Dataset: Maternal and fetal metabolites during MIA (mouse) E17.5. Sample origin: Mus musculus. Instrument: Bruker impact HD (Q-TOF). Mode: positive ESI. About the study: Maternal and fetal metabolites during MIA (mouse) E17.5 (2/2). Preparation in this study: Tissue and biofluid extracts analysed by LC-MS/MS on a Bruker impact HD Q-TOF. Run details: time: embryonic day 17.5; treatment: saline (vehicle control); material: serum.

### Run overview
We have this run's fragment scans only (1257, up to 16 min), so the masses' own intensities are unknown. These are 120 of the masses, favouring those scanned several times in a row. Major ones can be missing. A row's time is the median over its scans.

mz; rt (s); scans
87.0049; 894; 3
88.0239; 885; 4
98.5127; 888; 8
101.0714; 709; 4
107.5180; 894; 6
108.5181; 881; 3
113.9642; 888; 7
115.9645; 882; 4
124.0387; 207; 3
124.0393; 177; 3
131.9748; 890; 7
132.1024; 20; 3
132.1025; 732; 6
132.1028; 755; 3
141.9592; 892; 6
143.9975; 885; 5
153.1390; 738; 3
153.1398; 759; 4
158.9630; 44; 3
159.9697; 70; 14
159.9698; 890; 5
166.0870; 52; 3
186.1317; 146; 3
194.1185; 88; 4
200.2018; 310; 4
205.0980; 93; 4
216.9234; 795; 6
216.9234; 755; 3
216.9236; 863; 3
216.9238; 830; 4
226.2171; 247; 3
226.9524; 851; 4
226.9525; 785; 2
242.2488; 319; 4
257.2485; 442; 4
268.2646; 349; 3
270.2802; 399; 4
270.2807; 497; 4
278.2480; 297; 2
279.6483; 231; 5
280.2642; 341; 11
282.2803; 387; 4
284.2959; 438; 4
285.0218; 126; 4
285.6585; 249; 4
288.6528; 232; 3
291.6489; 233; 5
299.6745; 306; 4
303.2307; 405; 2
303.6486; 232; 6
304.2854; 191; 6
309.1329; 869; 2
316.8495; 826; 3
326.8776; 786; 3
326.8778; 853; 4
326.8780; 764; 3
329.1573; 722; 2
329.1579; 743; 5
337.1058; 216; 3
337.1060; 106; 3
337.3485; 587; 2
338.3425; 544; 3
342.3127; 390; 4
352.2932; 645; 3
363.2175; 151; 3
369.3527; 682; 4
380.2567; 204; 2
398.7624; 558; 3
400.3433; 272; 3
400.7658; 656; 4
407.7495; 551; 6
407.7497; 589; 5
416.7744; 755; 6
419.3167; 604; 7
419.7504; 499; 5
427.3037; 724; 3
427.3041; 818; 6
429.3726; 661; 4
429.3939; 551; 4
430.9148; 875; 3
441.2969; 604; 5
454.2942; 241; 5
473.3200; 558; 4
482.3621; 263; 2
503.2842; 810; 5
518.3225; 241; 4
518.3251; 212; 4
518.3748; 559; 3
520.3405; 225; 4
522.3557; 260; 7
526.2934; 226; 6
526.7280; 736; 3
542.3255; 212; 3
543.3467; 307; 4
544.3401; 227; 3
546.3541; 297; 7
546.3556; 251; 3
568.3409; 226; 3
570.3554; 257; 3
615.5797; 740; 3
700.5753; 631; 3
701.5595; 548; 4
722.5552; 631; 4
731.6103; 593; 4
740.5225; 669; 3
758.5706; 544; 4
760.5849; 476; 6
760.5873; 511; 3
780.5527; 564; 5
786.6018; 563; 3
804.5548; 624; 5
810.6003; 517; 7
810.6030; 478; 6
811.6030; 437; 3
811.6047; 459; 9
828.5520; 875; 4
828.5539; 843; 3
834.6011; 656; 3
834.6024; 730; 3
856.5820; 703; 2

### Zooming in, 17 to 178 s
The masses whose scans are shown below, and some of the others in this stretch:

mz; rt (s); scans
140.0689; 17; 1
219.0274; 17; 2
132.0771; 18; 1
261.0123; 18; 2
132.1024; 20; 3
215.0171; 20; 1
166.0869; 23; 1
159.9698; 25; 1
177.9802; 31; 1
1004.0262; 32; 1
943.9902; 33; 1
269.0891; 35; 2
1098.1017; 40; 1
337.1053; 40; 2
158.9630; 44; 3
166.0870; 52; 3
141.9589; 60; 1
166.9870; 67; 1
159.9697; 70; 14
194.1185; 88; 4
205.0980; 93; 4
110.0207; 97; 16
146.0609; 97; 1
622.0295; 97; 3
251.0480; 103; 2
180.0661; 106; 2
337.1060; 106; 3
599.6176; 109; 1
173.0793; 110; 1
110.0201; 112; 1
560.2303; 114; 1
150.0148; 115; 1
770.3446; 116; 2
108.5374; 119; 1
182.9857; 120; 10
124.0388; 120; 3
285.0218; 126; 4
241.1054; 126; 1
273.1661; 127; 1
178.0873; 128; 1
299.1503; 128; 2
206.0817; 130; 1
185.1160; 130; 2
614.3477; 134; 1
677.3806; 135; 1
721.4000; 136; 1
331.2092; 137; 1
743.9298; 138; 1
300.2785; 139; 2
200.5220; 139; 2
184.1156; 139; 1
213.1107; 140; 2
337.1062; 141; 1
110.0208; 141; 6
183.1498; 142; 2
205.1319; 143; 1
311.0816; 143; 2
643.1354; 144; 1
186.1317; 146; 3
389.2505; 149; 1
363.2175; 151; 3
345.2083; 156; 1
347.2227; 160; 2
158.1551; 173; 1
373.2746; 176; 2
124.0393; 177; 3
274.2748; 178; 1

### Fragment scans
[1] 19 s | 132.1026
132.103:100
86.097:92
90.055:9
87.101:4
Ion C6H14NO2+, likely [M+H]+ of C6H13NO2; structure open. Confidence 0.97. Likely class: Carboxylic acids and derivatives.
Fragment ions:
- m/z 132.103 C6H14NO2+ precursor
- m/z 90.055 C3H8NO2+ (loss of C3H6)
- m/z 86.097 C5H12N+ (loss of CH2O2)
Candidates for C6H13NO2 [M+H]+, with the chance of each:
- Leucine, CC(C)CC(N)C(=O)O: 49%
- Isoleucine, CCC(C)C(N)C(=O)O: 6%
- something else: 45%

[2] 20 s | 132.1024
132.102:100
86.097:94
Ion C6H14NO2+, likely [M+H]+ of C6H13NO2; structure open. Confidence 0.93. Likely class: Carboxylic acids and derivatives.
Fragment ions:
- m/z 132.102 C6H14NO2+ precursor
- m/z 86.097 C5H12N+ (loss of CH2O2)

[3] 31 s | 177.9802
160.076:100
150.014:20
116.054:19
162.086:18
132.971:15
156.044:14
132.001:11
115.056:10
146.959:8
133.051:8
Tentative composition C4H4NO5S+. This ion alone may not settle the call. Some main peaks are unassigned, so the spectrum may be mixed.

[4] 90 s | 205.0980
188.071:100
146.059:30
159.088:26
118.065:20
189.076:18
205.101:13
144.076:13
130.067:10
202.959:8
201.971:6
[M+H]+ of C11H12N2O2, probably Tryptophan, NC(Cc1c[nH]c2ccccc12)C(=O)O. Confidence 0.87. Likely class: Indoles and derivatives. This scan alone may not settle the call.
Fragment ions:
- m/z 188.071 C11H10NO2+ (loss of NH3)
- m/z 146.059 C9H8NO+ (loss of C2H5NO)
- m/z 118.065 C8H8N+ from *c1c[nH]c2ccccc12
Candidates for C11H12N2O2 [M+H]+, with the chance of each:
- Tryptophan, NC(Cc1c[nH]c2ccccc12)C(=O)O: 87%
- something else: 13%

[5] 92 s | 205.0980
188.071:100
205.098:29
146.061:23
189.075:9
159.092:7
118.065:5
Neutral formula C11H12N2O2 ([M+H]+); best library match Tryptophan, SMILES c1cccc2c(CC(N)C(=O)O)c[nH]c12. The isomer O=C(O)CNCc1c[nH]c2ccccc12 fits about as well.
Fragment ions:
- m/z 205.098 C11H13N2O2+ precursor
- m/z 188.071 C11H10NO2+ (loss of NH3)
- m/z 159.092 C10H11N2+ (loss of CH2O2)
- m/z 146.061 C9H8NO+ (loss of C2H5NO)
- m/z 118.065 C8H8N+ (loss of C3H5NO2)

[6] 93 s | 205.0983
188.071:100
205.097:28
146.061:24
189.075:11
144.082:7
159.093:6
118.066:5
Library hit: Tryptophan; C11H12N2O2; [M+H]+; NC(Cc1c[nH]c2ccccc12)C(=O)O. Could also be O=C(O)CNCc1c[nH]c2ccccc12.
Fragment ions:
- m/z 205.097 C11H13N2O2+ precursor
- m/z 188.071 C11H10NO2+ (loss of NH3)
- m/z 159.093 C10H11N2+ (loss of CH2O2)
- m/z 146.061 C9H8NO+ (loss of C2H5NO)
- m/z 118.066 C8H8N+ (loss of C3H5NO2)

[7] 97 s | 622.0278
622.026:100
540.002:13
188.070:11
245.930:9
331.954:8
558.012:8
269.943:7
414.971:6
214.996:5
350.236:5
Neutral losses: CH2O2 + H2O to 558.012.

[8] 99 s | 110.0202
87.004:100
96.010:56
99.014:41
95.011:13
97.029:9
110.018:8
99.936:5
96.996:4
Likely inorganic or metal-containing ion. This scan alone may not settle the call. Confidence 0.79.

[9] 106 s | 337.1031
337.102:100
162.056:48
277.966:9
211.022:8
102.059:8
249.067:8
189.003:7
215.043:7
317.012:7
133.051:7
Ranked ion formulas (unconfirmed): C16H21N2O2S2+, score 0.10.

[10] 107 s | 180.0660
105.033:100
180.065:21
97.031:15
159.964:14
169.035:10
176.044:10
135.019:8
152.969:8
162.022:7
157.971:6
Composition C9H10NO3+; not identified further. Confidence 0.92.
Fragment ions:
- m/z 180.065 C9H10NO3+ precursor
- m/z 105.033 C7H5O+ (loss of C2H5NO2)

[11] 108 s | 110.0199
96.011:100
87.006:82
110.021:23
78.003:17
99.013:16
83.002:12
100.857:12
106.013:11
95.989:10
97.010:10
Likely inorganic or metal-containing ion. This scan alone may not settle the call. Confidence 0.80.

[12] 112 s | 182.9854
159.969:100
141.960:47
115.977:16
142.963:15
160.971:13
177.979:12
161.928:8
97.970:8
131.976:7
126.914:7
Likely inorganic or metal-containing ion. Confidence 0.80.

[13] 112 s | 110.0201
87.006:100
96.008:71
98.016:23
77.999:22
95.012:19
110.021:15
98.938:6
Likely inorganic or metal-containing ion. This scan alone may not settle the call. Confidence 0.79.

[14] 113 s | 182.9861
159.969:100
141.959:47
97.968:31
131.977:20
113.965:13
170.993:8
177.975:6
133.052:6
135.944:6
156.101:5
Likely inorganic or metal-containing ion. Confidence 0.80.

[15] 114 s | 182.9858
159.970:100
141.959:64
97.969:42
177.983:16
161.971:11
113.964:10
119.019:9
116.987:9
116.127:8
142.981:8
Likely inorganic or metal-containing ion. Confidence 0.80.

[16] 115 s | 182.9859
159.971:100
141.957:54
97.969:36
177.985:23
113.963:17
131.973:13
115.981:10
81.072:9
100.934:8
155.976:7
Likely inorganic or metal-containing ion. Confidence 0.80.

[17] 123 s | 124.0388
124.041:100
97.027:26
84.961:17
Tentative composition C6H6NO2+. This scan alone may not settle the call.

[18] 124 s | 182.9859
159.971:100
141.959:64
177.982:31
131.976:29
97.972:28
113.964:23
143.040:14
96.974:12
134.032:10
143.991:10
Likely inorganic or metal-containing ion. Confidence 0.80.

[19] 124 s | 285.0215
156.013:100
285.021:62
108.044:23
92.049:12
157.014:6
[M+H]+ of Sulfachloropyridazine (C10H9ClN4O2S); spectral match. c1cc(N)ccc1S(=O)(=O)Nc1ccc(Cl)nn1 Ambiguous: Sulfaclozine (Nc1ccc(S(=O)(=O)Nc2cncc(Cl)n2)cc1) fits too. (Benzenoids / Benzene and substituted derivatives).
Fragment ions:
- m/z 285.021 C10H10ClN4O2S+ precursor
- m/z 156.013 C6H6NO2S+
- m/z 108.044 C6H6NO+
- m/z 92.049 C6H6N+

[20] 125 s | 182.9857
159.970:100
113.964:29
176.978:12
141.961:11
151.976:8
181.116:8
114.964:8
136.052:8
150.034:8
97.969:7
Likely inorganic or metal-containing ion. This scan alone may not settle the call. Confidence 0.78.

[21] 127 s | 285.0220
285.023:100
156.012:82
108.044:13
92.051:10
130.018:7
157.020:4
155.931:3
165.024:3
Tentatively Sulfachloropyridazine, Nc1ccc(S(=O)(=O)Nc2ccc(Cl)nn2)cc1 (C10H9ClN4O2S, [M+H]+). Confidence 0.56. Likely class: Benzene and substituted derivatives.
Fragment ions:
- m/z 285.023 C10H10ClN4O2S+ precursor
- m/z 156.012 C6H6NO2S+
- m/z 130.018 C4H5ClN3+
- m/z 108.044 C6H6NO+
Candidates for C10H9ClN4O2S [M+H]+, with the chance of each:
- Sulfachloropyridazine, Nc1ccc(S(=O)(=O)Nc2ccc(Cl)nn2)cc1: 56%
- Sulfaclozine, Nc1ccc(S(=O)(=O)Nc2cncc(Cl)n2)cc1: 4%
- something else: 40%

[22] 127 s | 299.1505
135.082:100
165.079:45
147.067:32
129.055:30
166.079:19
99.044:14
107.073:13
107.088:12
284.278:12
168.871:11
Tentative composition C15H23O6+. This scan alone may not settle the call. Some main peaks are unassigned, so the spectrum may be mixed.

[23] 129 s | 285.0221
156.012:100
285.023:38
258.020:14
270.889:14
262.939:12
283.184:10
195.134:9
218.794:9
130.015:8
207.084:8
[M+H]+ of C10H9ClN4O2S; probably Sulfaclozine, Nc1ccc(S(=O)(=O)Nc2cncc(Cl)n2)cc1 or a near isomer. Confidence 0.88. Likely class: Benzene and substituted derivatives.
Fragment ions:
- m/z 285.023 C10H10ClN4O2S+ precursor
- m/z 156.012 C6H6NO2S+
Candidates for C10H9ClN4O2S [M+H]+, with the chance of each:
- Sulfaclozine, Nc1ccc(S(=O)(=O)Nc2cncc(Cl)n2)cc1: 39%
- Sulfachloropyridazine, Nc1ccc(S(=O)(=O)Nc2ccc(Cl)nn2)cc1: 34%
- something else: 27%

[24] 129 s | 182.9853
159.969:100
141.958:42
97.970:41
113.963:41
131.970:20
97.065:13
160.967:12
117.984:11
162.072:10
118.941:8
Likely inorganic or metal-containing ion. Confidence 0.80.

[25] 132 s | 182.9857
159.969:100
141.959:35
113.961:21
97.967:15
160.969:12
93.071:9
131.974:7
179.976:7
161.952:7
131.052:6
Likely inorganic or metal-containing ion. Confidence 0.80.

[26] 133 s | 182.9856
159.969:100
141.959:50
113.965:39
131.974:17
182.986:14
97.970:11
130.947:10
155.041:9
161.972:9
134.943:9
Likely inorganic or metal-containing ion. Confidence 0.80.

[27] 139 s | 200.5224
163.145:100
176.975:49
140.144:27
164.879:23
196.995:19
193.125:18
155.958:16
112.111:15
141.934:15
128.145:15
No annotation.

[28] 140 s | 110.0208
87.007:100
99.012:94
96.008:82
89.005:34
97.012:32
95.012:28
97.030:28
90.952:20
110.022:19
No confident match or formula.

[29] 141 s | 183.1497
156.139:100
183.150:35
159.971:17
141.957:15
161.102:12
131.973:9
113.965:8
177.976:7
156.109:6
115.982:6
Ion C10H19N2O+, likely [M+H]+ of C10H18N2O; structure open. This scan alone may not settle the call. Confidence 0.86.
Fragment ions:
- m/z 183.150 C10H19N2O+ precursor
- m/z 156.139 C9H18NO+ (loss of HCN)

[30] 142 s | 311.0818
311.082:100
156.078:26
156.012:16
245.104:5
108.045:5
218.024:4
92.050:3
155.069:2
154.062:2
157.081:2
[M+H]+ of C12H14N4O4S: Sulfadimethoxine, COc1cc(NS(=O)(=O)c2ccc(N)cc2)nc(OC)n1, or an isomer much like it. Confidence 1.00. Likely class: Benzene and substituted derivatives.
Fragment ions:
- m/z 311.082 C12H15N4O4S+ precursor
- m/z 245.104 C12H13N4O2+ (loss of H2O2S)
- m/z 218.024 C6H8N3O4S+ (loss of C6H7N)
- m/z 156.078 C6H10N3O2+
- m/z 156.012 C6H6NO2S+
- m/z 154.062 C6H8N3O2+
- m/z 108.045 C6H6NO+
- m/z 92.050 C6H6N+
Candidates for C12H14N4O4S [M+H]+, with the chance of each:
- Sulfadimethoxine, COc1cc(NS(=O)(=O)c2ccc(N)cc2)nc(OC)n1: 40%
- sulphamoprine, COc1cc(OC)nc(NS(=O)(=O)c2ccc(N)cc2)n1: 9%
- Sulfadoxine, COc1ncnc(NS(=O)(=O)c2ccc(N)cc2)c1OC: 5%
- something else: 46%

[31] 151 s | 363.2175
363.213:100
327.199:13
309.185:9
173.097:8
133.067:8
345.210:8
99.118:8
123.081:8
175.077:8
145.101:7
Ion C21H31O5+, likely [M+H]+ of C21H30O5; structure open.

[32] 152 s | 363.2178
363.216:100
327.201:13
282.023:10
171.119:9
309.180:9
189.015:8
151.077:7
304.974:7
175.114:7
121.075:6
Tentative composition C21H31O5+.

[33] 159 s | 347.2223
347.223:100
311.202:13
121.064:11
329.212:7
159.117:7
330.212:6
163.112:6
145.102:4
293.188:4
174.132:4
Composition C21H31O4+; not identified further. Confidence 1.00.
Fragment ions:
- m/z 347.223 C21H31O4+ precursor
- m/z 329.212 C21H29O3+ (loss of H2O)
- m/z 311.202 C21H27O2+ (loss of 2 H2O)
- m/z 293.188 C21H25O+ (loss of 3 H2O)
- m/z 163.112 C11H15O+
- m/z 159.117 C12H15+
- m/z 145.102 C11H13+
- m/z 121.064 C8H9O+
Candidates, with the chance of each:
- Corticosterone, CC12CCC(=O)C=C1CCC1C2C(O)CC2(C)C(C(=O)CO)CCC12 as [M+H]+: 7%
- Lineolon, CC(=O)C1CCC2(O)C3(O)CC=C4CC(O)CCC4(C)C3CC(O)C12C as [M+H-H2O]+: 5%
- something else: 88%

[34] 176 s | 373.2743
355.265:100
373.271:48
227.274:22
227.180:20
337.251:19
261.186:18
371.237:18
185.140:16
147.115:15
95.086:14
Composition C24H37O3+; not identified further. Confidence 0.97.
Fragment ions:
- m/z 373.271 C24H37O3+ precursor
- m/z 355.265 C24H35O2+ (loss of H2O)
- m/z 337.251 C24H33O+ (loss of 2 H2O)
- m/z 261.186 C17H25O2+
- m/z 227.180 C17H23+
- m/z 95.086 C7H11+

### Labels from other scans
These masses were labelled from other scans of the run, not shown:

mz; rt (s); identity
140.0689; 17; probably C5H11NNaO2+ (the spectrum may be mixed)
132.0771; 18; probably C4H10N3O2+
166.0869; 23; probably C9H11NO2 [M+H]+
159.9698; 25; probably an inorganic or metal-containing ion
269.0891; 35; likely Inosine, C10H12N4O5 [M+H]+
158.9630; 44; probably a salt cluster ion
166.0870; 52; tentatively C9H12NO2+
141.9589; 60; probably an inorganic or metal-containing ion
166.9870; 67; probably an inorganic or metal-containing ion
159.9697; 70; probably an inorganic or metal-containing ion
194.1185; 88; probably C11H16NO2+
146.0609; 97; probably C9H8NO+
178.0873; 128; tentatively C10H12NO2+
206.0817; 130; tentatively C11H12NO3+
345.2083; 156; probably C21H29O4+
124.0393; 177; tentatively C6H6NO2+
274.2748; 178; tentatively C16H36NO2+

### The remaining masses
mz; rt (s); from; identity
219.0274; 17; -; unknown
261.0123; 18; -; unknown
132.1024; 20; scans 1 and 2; probably C6H13NO2 [M+H]+
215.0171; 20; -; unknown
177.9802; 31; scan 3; tentatively C4H4NO5S+ (the spectrum may be mixed)
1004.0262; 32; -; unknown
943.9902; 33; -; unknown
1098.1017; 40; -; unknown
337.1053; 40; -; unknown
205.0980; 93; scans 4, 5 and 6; likely Tryptophan, C11H12N2O2 [M+H]+
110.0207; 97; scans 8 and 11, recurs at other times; probably an inorganic or metal-containing ion (perhaps background, or a peak's tail)
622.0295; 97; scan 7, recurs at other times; unknown (perhaps background, or a peak's tail)
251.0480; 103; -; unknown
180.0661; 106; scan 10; C9H10NO3+
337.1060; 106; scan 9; unknown
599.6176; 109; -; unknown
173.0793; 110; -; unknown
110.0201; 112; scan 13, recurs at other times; probably an inorganic or metal-containing ion (perhaps background, or a peak's tail)
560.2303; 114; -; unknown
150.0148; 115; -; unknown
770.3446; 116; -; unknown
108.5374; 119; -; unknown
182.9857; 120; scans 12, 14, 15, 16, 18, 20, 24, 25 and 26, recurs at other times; probably an inorganic or metal-containing ion (perhaps background, or a peak's tail)
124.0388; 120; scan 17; tentatively C6H6NO2+
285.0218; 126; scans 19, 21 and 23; putatively Sulfachloropyridazine or an isomer, C10H9ClN4O2S [M+H]+, often an added standard
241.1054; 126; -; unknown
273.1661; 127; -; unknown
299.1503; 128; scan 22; tentatively C15H23O6+ (the spectrum may be mixed)
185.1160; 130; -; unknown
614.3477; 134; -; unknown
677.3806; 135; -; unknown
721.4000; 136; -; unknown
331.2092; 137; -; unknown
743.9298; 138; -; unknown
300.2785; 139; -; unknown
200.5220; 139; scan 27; unknown
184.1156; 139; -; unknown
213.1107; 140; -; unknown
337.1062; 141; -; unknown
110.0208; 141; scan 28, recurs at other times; unknown (perhaps background, or a peak's tail)
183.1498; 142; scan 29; probably C10H18N2O [M+H]+
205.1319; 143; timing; probably [M+Na]+ of the molecule that gives 183.1498 (C10H18N2O)
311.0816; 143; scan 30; Sulfadimethoxine or an isomer, C12H14N4O4S [M+H]+, often an added standard
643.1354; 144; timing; probably [2M+Na]+ of the molecule that gives 311.0816 (Sulfadimethoxine or an isomer), often an added standard
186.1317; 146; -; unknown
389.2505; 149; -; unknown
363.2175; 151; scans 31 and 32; probably C21H30O5 [M+H]+
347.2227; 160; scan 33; C21H31O4+
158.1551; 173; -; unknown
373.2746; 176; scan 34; C24H37O3+

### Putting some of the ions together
- At 142 s, 2 masses probably come from one molecule, C10H18N2O: 183.1498 [M+H]+ and 205.1319 [M+Na]+.
- At 143 s, 2 masses probably come from one molecule, Sulfadimethoxine or an isomer (C12H14N4O4S), often an added standard: 311.0816 [M+H]+ and 643.1354 [2M+Na]+.